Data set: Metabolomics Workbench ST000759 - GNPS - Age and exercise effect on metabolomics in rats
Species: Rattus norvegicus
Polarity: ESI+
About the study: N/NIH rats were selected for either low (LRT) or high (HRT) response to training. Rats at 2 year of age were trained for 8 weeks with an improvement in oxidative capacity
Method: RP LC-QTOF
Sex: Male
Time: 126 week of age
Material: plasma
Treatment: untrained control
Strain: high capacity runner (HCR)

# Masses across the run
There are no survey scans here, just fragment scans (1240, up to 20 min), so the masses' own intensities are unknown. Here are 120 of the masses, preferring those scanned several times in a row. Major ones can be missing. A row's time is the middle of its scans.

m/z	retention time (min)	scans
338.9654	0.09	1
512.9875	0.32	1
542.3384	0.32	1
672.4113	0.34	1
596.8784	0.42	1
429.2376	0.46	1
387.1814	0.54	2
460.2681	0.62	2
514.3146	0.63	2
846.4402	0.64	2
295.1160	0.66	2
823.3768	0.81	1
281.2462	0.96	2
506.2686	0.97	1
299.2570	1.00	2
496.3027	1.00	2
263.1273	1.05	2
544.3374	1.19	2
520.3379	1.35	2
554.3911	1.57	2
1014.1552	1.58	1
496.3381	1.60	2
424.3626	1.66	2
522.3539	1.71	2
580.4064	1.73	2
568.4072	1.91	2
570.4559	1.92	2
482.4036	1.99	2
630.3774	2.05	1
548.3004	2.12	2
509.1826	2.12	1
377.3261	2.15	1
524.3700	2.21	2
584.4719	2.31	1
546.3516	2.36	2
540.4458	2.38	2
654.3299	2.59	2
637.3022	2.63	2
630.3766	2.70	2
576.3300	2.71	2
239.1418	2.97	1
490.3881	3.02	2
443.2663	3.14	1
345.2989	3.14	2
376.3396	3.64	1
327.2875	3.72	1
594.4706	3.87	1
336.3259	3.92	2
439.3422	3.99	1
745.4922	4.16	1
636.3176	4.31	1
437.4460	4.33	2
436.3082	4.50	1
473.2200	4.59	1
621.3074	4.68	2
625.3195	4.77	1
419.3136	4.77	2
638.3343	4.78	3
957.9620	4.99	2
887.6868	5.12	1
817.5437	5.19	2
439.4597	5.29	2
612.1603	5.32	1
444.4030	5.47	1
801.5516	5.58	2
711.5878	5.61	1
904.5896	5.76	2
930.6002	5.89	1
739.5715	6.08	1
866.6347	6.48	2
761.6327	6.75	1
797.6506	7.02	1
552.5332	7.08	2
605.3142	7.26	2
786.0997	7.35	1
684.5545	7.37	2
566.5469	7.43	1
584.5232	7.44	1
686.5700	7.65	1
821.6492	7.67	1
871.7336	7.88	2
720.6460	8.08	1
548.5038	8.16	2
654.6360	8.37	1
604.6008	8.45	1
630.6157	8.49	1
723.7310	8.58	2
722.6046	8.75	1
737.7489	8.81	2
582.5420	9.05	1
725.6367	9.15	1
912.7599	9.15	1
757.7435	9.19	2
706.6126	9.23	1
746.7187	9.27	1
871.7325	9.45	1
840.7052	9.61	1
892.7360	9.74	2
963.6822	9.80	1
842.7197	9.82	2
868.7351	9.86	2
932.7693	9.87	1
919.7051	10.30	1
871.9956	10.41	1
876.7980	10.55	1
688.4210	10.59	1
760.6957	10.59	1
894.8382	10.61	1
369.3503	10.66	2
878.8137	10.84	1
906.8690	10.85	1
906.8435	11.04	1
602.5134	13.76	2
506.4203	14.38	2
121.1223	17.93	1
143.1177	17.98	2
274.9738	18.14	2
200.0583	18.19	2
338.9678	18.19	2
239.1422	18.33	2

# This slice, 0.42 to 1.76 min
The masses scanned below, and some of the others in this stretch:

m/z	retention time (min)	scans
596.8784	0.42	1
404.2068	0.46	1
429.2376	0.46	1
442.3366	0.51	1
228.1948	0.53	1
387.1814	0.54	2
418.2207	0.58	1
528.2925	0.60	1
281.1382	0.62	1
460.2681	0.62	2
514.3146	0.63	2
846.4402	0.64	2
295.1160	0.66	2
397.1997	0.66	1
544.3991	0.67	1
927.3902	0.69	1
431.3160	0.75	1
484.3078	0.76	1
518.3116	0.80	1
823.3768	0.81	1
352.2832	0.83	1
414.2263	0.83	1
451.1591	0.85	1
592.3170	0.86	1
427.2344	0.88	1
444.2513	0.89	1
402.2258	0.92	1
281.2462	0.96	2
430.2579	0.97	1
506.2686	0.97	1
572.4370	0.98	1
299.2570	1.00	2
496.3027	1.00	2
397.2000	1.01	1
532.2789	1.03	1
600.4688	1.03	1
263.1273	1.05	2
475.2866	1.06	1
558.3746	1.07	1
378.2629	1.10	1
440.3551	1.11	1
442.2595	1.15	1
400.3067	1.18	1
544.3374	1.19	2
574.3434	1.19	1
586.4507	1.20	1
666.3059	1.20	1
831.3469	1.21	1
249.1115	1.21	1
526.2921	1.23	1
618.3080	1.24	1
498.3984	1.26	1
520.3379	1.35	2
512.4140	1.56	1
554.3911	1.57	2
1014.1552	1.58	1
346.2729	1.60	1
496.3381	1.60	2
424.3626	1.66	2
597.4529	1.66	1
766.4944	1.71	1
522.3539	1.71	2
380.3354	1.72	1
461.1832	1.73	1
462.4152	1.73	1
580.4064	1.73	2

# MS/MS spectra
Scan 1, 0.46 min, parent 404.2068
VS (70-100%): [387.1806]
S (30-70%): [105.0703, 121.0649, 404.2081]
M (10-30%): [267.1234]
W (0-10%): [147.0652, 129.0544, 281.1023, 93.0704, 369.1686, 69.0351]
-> Ion C22H30NO6+, likely [M+NH4]+ of C22H26O6; structure open. Estimated probability 0.99.
Peaks: 404.2081 C22H30NO6+ (precursor); 387.1806 C22H27O6+ (NH3 lost); 369.1686 C22H25O5+ (H2O + NH3 lost); 281.1023 C14H17O6+; 267.1234 C14H19O5+; 147.0652 C6H11O4+; 129.0544 C6H9O3+; 121.0649 C8H9O+; 105.0703 C8H9+; 93.0704 C7H9+
Structure candidates for C22H26O6 [M+NH4]+, most likely first: Cc1ccc(C2OC3COC(c4ccc(C)cc4)OC3C(C(O)CO)O2)cc1: 47%; Cc1cccc(C2OC3COC(c4cccc(C)c4)OC3C(C(O)CO)O2)c1: 6%; Cc1ccccc1C1OC2COC(c3ccccc3C)OC2C(C(O)CO)O1: 5%; Cc1ccc(C2OCC(C3OC(c4ccc(C)cc4)OC3C(O)CO)O2)cc1: 4%; not listed: 38%

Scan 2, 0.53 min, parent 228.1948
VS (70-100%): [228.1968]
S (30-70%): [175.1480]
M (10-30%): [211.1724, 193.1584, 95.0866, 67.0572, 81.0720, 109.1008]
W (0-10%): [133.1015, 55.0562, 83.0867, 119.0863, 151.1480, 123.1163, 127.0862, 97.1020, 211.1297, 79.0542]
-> Ion formula C13H26NO2+; adduct and structure open. Estimated probability 1.00. Class: Fatty Acyls.
Peaks: 228.1968 C13H26NO2+ (precursor); 193.1584 C13H21O+ (H2O + NH3 lost); 175.1480 C13H19+ (2 H2O + NH3 lost); 151.1480 C11H19+ (C2H7NO2 lost); 133.1015 C10H13+; 123.1163 C9H15+; 119.0863 C9H11+; 109.1008 C8H13+; 97.1020 C7H13+; 95.0866 C7H11+; 83.0867 C6H11+; 79.0542 C6H7+

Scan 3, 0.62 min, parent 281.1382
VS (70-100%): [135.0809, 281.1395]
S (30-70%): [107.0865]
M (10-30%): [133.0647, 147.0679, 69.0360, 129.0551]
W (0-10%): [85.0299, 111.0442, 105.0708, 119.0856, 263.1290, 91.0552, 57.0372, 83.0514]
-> Ion formula C15H21O5+; adduct and structure open. Estimated probability 0.99.
Peaks: 281.1395 C15H21O5+ (precursor); 263.1290 C15H19O4+ (H2O lost); 135.0809 C9H11O+; 133.0647 C9H9O+; 129.0551 C6H9O3+; 119.0856 C9H11+; 111.0442 C6H7O2+; 107.0865 C8H11+; 105.0708 C8H9+; 91.0552 C7H7+

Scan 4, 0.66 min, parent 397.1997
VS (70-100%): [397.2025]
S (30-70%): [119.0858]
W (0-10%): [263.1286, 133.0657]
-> Ion formula C24H29O5+; adduct and structure open. Estimated probability 0.96.
Peaks: 397.2025 C24H29O5+ (precursor); 263.1286 C15H19O4+; 133.0657 C9H9O+; 119.0858 C9H11+
Structure candidates for C24H30O6 [M+H-H2O]+, most likely first: Dimethyldibenzylidene sorbitol, Cc1ccc(C2OC3COC(c4ccc(C)c(C)c4)OC3C(C(O)CO)O2)cc1C: 21%; Cc1ccc(C)c(C2OC3COC(c4cc(C)ccc4C)OC3C(C(O)CO)O2)c1: 7%; not listed: 72%

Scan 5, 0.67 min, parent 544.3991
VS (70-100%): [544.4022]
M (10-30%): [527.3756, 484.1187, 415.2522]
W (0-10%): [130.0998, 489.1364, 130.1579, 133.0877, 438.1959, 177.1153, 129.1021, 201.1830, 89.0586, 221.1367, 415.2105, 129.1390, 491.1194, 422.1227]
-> Losses from the precursor: NH3 to 527.3756. Low-mass fragments fit 129.1390 C7H17N2+.

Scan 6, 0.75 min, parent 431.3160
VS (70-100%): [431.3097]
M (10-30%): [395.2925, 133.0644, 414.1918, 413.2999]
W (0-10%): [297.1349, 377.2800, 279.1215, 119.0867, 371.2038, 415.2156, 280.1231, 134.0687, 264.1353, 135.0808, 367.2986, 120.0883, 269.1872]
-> Low-mass fragments fit 119.0867 C9H11+.

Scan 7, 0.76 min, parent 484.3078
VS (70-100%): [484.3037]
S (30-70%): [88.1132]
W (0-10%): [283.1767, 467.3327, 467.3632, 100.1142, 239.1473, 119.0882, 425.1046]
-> Low-mass fragments fit 88.1132 C5H14N+. Formula candidates: C26H46NO5S+, score 0.45.

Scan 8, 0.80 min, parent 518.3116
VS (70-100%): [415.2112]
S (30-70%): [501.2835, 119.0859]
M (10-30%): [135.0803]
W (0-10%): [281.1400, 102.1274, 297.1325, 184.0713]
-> Low-mass fragments fit 119.0859 C9H11+, 102.1274 C6H16N+. Formula candidates: C29H44NO7+, score 0.30.

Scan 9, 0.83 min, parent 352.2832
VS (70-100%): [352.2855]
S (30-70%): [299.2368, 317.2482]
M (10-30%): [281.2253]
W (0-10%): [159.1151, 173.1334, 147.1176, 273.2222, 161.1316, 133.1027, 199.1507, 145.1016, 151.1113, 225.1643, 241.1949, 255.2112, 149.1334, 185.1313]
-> Ion formula C21H38NO3+; adduct and structure open. Estimated probability 1.00. Class: Steroids and steroid derivatives.
Peaks: 352.2855 C21H38NO3+ (precursor); 317.2482 C21H33O2+ (H2O + NH3 lost); 299.2368 C21H31O+ (2 H2O + NH3 lost); 281.2253 C21H29+; 273.2222 C19H29O+; 255.2112 C19H27+; 241.1949 C18H25+; 173.1334 C13H17+; 151.1113 C10H15O+; 149.1334 C11H17+; 147.1176 C11H15+; 145.1016 C11H13+

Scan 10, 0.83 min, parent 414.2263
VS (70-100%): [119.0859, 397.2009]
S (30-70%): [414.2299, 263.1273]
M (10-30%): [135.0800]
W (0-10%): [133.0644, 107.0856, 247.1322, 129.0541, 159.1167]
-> Ion formula C24H32NO5+; adduct and structure open. Estimated probability 0.99.
Peaks: 414.2299 C24H32NO5+ (precursor); 397.2009 C24H29O5+ (NH3 lost); 263.1273 C15H19O4+; 247.1322 C15H19O3+; 159.1167 C12H15+; 135.0800 C9H11O+; 133.0644 C9H9O+; 129.0541 C6H9O3+; 119.0859 C9H11+; 107.0856 C8H11+

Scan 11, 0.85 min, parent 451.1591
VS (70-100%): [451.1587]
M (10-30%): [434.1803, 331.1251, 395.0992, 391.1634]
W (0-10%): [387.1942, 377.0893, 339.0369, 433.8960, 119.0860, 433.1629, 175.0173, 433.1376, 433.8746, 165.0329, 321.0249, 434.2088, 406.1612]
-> Losses from the precursor: C4H8 to 395.0992. Low-mass fragments fit 119.0860 C9H11+.

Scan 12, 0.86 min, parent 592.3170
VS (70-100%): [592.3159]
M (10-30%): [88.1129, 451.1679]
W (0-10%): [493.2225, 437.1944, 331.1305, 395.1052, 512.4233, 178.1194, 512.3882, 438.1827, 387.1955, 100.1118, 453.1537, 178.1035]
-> Low-mass fragments fit 100.1118 C6H14N+, 88.1129 C5H14N+.

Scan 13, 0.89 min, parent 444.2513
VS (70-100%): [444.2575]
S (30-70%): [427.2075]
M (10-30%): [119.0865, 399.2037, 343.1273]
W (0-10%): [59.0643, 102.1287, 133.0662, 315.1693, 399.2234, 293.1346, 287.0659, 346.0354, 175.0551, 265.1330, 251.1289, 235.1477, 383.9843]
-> Low-mass fragments fit 119.0865 C9H11+, 102.1287 C6H16N+.

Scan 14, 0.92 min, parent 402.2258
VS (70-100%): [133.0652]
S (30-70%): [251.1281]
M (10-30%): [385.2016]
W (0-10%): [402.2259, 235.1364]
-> Ion formula probably C23H32NO5+. Estimated probability 0.67.
Peaks: 402.2259 C23H32NO5+ (precursor); 385.2016 C23H29O5+ (NH3 lost); 251.1281 C14H19O4+; 133.0652 C9H9O+

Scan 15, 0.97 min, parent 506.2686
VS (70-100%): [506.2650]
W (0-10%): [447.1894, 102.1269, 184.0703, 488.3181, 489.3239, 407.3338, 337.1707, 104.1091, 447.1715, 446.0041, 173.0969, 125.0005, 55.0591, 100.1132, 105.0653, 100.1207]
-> Low-mass fragments fit 105.0653 C3H9N2O2+, 102.1269 C6H16N+, 100.1132 C6H14N+.

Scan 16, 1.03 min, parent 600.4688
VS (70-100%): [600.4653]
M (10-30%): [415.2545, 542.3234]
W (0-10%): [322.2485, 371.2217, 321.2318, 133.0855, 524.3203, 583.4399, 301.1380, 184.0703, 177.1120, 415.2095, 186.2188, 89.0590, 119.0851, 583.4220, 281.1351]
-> Ion formula probably C30H66NO10+. A better scan would help confirm this.

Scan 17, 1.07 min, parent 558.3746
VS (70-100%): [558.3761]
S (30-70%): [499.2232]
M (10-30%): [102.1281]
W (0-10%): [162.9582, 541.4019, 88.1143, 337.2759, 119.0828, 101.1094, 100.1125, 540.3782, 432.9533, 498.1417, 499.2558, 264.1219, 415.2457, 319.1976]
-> Low-mass fragments fit 102.1281 C6H16N+, 100.1125 C6H14N+.

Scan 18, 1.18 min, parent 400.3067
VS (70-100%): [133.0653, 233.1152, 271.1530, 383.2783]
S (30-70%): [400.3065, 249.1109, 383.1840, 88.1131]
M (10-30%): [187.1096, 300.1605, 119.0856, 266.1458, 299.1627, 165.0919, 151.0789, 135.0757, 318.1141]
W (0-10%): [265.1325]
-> Ion formula C22H42NO5+; adduct and structure open. Estimated probability 0.99.
Peaks: 400.3065 C22H42NO5+ (precursor); 383.2783 C22H39O5+ (NH3 lost); 271.1530 C14H23O5+; 165.0919 C10H13O2+; 133.0653 C9H9O+; 119.0856 C9H11+

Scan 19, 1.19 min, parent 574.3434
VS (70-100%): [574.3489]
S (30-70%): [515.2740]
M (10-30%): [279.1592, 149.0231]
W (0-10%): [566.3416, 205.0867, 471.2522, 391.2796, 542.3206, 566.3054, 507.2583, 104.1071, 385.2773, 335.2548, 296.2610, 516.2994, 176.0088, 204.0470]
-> Losses from the precursor: CH4O to 542.3206, C3H9N to 515.2740. Low-mass fragments fit 104.1071 C5H14NO+.

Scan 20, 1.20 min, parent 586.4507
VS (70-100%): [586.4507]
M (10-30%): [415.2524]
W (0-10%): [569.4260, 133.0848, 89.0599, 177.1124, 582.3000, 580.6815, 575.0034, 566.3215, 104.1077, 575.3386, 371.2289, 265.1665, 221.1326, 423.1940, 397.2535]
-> Ion C29H64NO10+, likely [M+NH4]+ of C29H60O10; structure open. Estimated probability 0.93. Class: Organooxygen compounds.
Peaks: 586.4507 C29H64NO10+ (precursor); 569.4260 C29H61O10+ (NH3 lost); 415.2524 C18H39O10+; 371.2289 C16H35O9+; 265.1665 C12H25O6+; 221.1326 C17H17+; 177.1124 C8H17O4+; 89.0599 C4H9O2+
Structure candidates for C29H60O10 [M+NH4]+, most likely first: CCCCCCCCCCCOCCOCCOCCOCCOCCOCCOCCOCCOCCO: 24%; CCCCCCCCCC(C)OCCOCCOCCOCCOCCOCCOCCOCCOCCO (in silico): 5%; not listed: 71%

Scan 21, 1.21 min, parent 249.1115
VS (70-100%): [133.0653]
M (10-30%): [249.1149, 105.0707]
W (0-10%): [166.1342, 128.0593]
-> Formula candidates: C14H17O4+, score 0.95. If right, neutral C14H16O4, [M+H]+. Under C14H17O4+: peaks explained: 133.0653 C9H9O+, 105.0707 C8H9+.

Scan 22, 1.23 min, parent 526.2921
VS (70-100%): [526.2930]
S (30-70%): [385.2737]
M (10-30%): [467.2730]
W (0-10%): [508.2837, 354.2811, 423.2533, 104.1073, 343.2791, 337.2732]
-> Lipid: LPE 22:6 (C27H44NO7P, [M+H]+). The chain is known only by its carbons and double bonds.
Peaks: 526.2930 C27H45NO7P+ (precursor); 508.2837 C27H43NO6P+ (H2O lost); 385.2737 C25H37O3+; 354.2811 C24H36NO+; 337.2732 C21H37O3+

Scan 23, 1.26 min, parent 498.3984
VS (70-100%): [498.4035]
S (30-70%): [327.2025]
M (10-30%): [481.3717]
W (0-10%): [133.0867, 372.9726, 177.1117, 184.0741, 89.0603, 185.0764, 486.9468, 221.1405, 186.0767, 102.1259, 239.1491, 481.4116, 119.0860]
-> Ion C25H56NO8+, likely [M+NH4]+ of C25H52O8; structure open. Estimated probability 0.95. Class: Organooxygen compounds.
Peaks: 498.4035 C25H56NO8+ (precursor); 481.3717 C25H53O8+ (NH3 lost); 327.2025 C14H31O8+; 239.1491 C10H23O6+; 186.0767 C8H12NO4+; 177.1117 C8H17O4+; 133.0867 C6H13O3+; 119.0860 C9H11+; 89.0603 C4H9O2+

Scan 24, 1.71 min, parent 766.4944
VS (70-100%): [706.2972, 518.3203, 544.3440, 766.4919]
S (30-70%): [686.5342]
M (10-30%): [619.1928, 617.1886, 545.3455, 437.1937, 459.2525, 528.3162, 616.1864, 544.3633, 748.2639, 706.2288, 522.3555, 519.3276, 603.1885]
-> Losses from the precursor: HPO3 to 686.5342.

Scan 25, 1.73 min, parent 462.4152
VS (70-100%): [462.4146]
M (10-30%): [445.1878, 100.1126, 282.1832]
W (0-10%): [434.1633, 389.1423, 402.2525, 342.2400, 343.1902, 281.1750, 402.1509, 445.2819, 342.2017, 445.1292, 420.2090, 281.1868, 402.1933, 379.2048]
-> Low-mass fragments fit 100.1126 C6H14N+.

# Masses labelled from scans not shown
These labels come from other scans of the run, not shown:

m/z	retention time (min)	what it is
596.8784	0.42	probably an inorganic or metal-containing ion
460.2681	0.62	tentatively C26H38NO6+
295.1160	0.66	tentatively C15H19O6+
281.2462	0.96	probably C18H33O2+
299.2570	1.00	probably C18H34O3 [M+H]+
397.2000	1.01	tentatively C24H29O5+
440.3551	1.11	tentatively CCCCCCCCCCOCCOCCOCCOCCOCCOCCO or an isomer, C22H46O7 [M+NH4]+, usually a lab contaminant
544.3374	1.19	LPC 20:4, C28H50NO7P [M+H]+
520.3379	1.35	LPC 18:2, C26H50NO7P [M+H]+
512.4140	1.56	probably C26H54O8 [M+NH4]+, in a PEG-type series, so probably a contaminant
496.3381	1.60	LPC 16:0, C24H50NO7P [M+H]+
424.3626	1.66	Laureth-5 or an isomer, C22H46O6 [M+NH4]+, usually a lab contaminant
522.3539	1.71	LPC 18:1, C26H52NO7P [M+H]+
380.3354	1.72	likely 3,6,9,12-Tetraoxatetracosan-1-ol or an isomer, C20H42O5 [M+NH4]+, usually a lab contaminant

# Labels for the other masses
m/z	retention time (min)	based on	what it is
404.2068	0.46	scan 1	probably C22H26O6 [M+NH4]+
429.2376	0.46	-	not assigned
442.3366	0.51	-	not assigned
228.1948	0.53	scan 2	C13H26NO2+
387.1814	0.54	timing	probably [M+H]+ of the molecule that gives 404.2068 (C22H26O6)
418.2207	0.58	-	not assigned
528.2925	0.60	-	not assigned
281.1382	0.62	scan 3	C15H21O5+
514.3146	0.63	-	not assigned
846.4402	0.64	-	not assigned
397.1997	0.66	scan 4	C24H29O5+
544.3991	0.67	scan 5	not assigned
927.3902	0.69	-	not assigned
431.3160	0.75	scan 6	not assigned
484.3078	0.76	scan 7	not assigned
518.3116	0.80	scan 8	not assigned
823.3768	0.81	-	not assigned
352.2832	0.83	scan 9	C21H38NO3+
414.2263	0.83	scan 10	C24H32NO5+
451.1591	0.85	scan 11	not assigned
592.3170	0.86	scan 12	not assigned
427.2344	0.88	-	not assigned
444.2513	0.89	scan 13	not assigned
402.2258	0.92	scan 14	tentatively C23H32NO5+
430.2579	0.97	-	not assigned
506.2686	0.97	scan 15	not assigned
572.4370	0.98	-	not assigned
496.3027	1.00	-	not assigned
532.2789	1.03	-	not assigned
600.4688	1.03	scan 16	tentatively C30H66NO10+, in a PEG-type series, so probably a contaminant
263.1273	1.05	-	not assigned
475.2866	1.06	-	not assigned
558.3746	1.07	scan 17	not assigned
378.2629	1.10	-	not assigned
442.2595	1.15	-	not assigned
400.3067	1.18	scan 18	C22H42NO5+
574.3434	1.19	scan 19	not assigned
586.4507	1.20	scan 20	probably C29H60O10 [M+NH4]+
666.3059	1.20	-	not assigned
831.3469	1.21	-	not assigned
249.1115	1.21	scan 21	not assigned
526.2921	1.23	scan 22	LPE 22:6, C27H44NO7P [M+H]+
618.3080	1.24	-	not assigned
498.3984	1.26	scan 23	probably C25H52O8 [M+NH4]+
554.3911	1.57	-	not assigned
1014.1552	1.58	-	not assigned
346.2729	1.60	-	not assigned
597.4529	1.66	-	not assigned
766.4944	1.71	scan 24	not assigned
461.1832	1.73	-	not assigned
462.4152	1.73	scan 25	not assigned
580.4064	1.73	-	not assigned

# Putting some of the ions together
- At 0.46 min, 2 masses probably come from one molecule, C22H26O6: 404.2068 [M+NH4]+ and 387.1814 [M+H]+.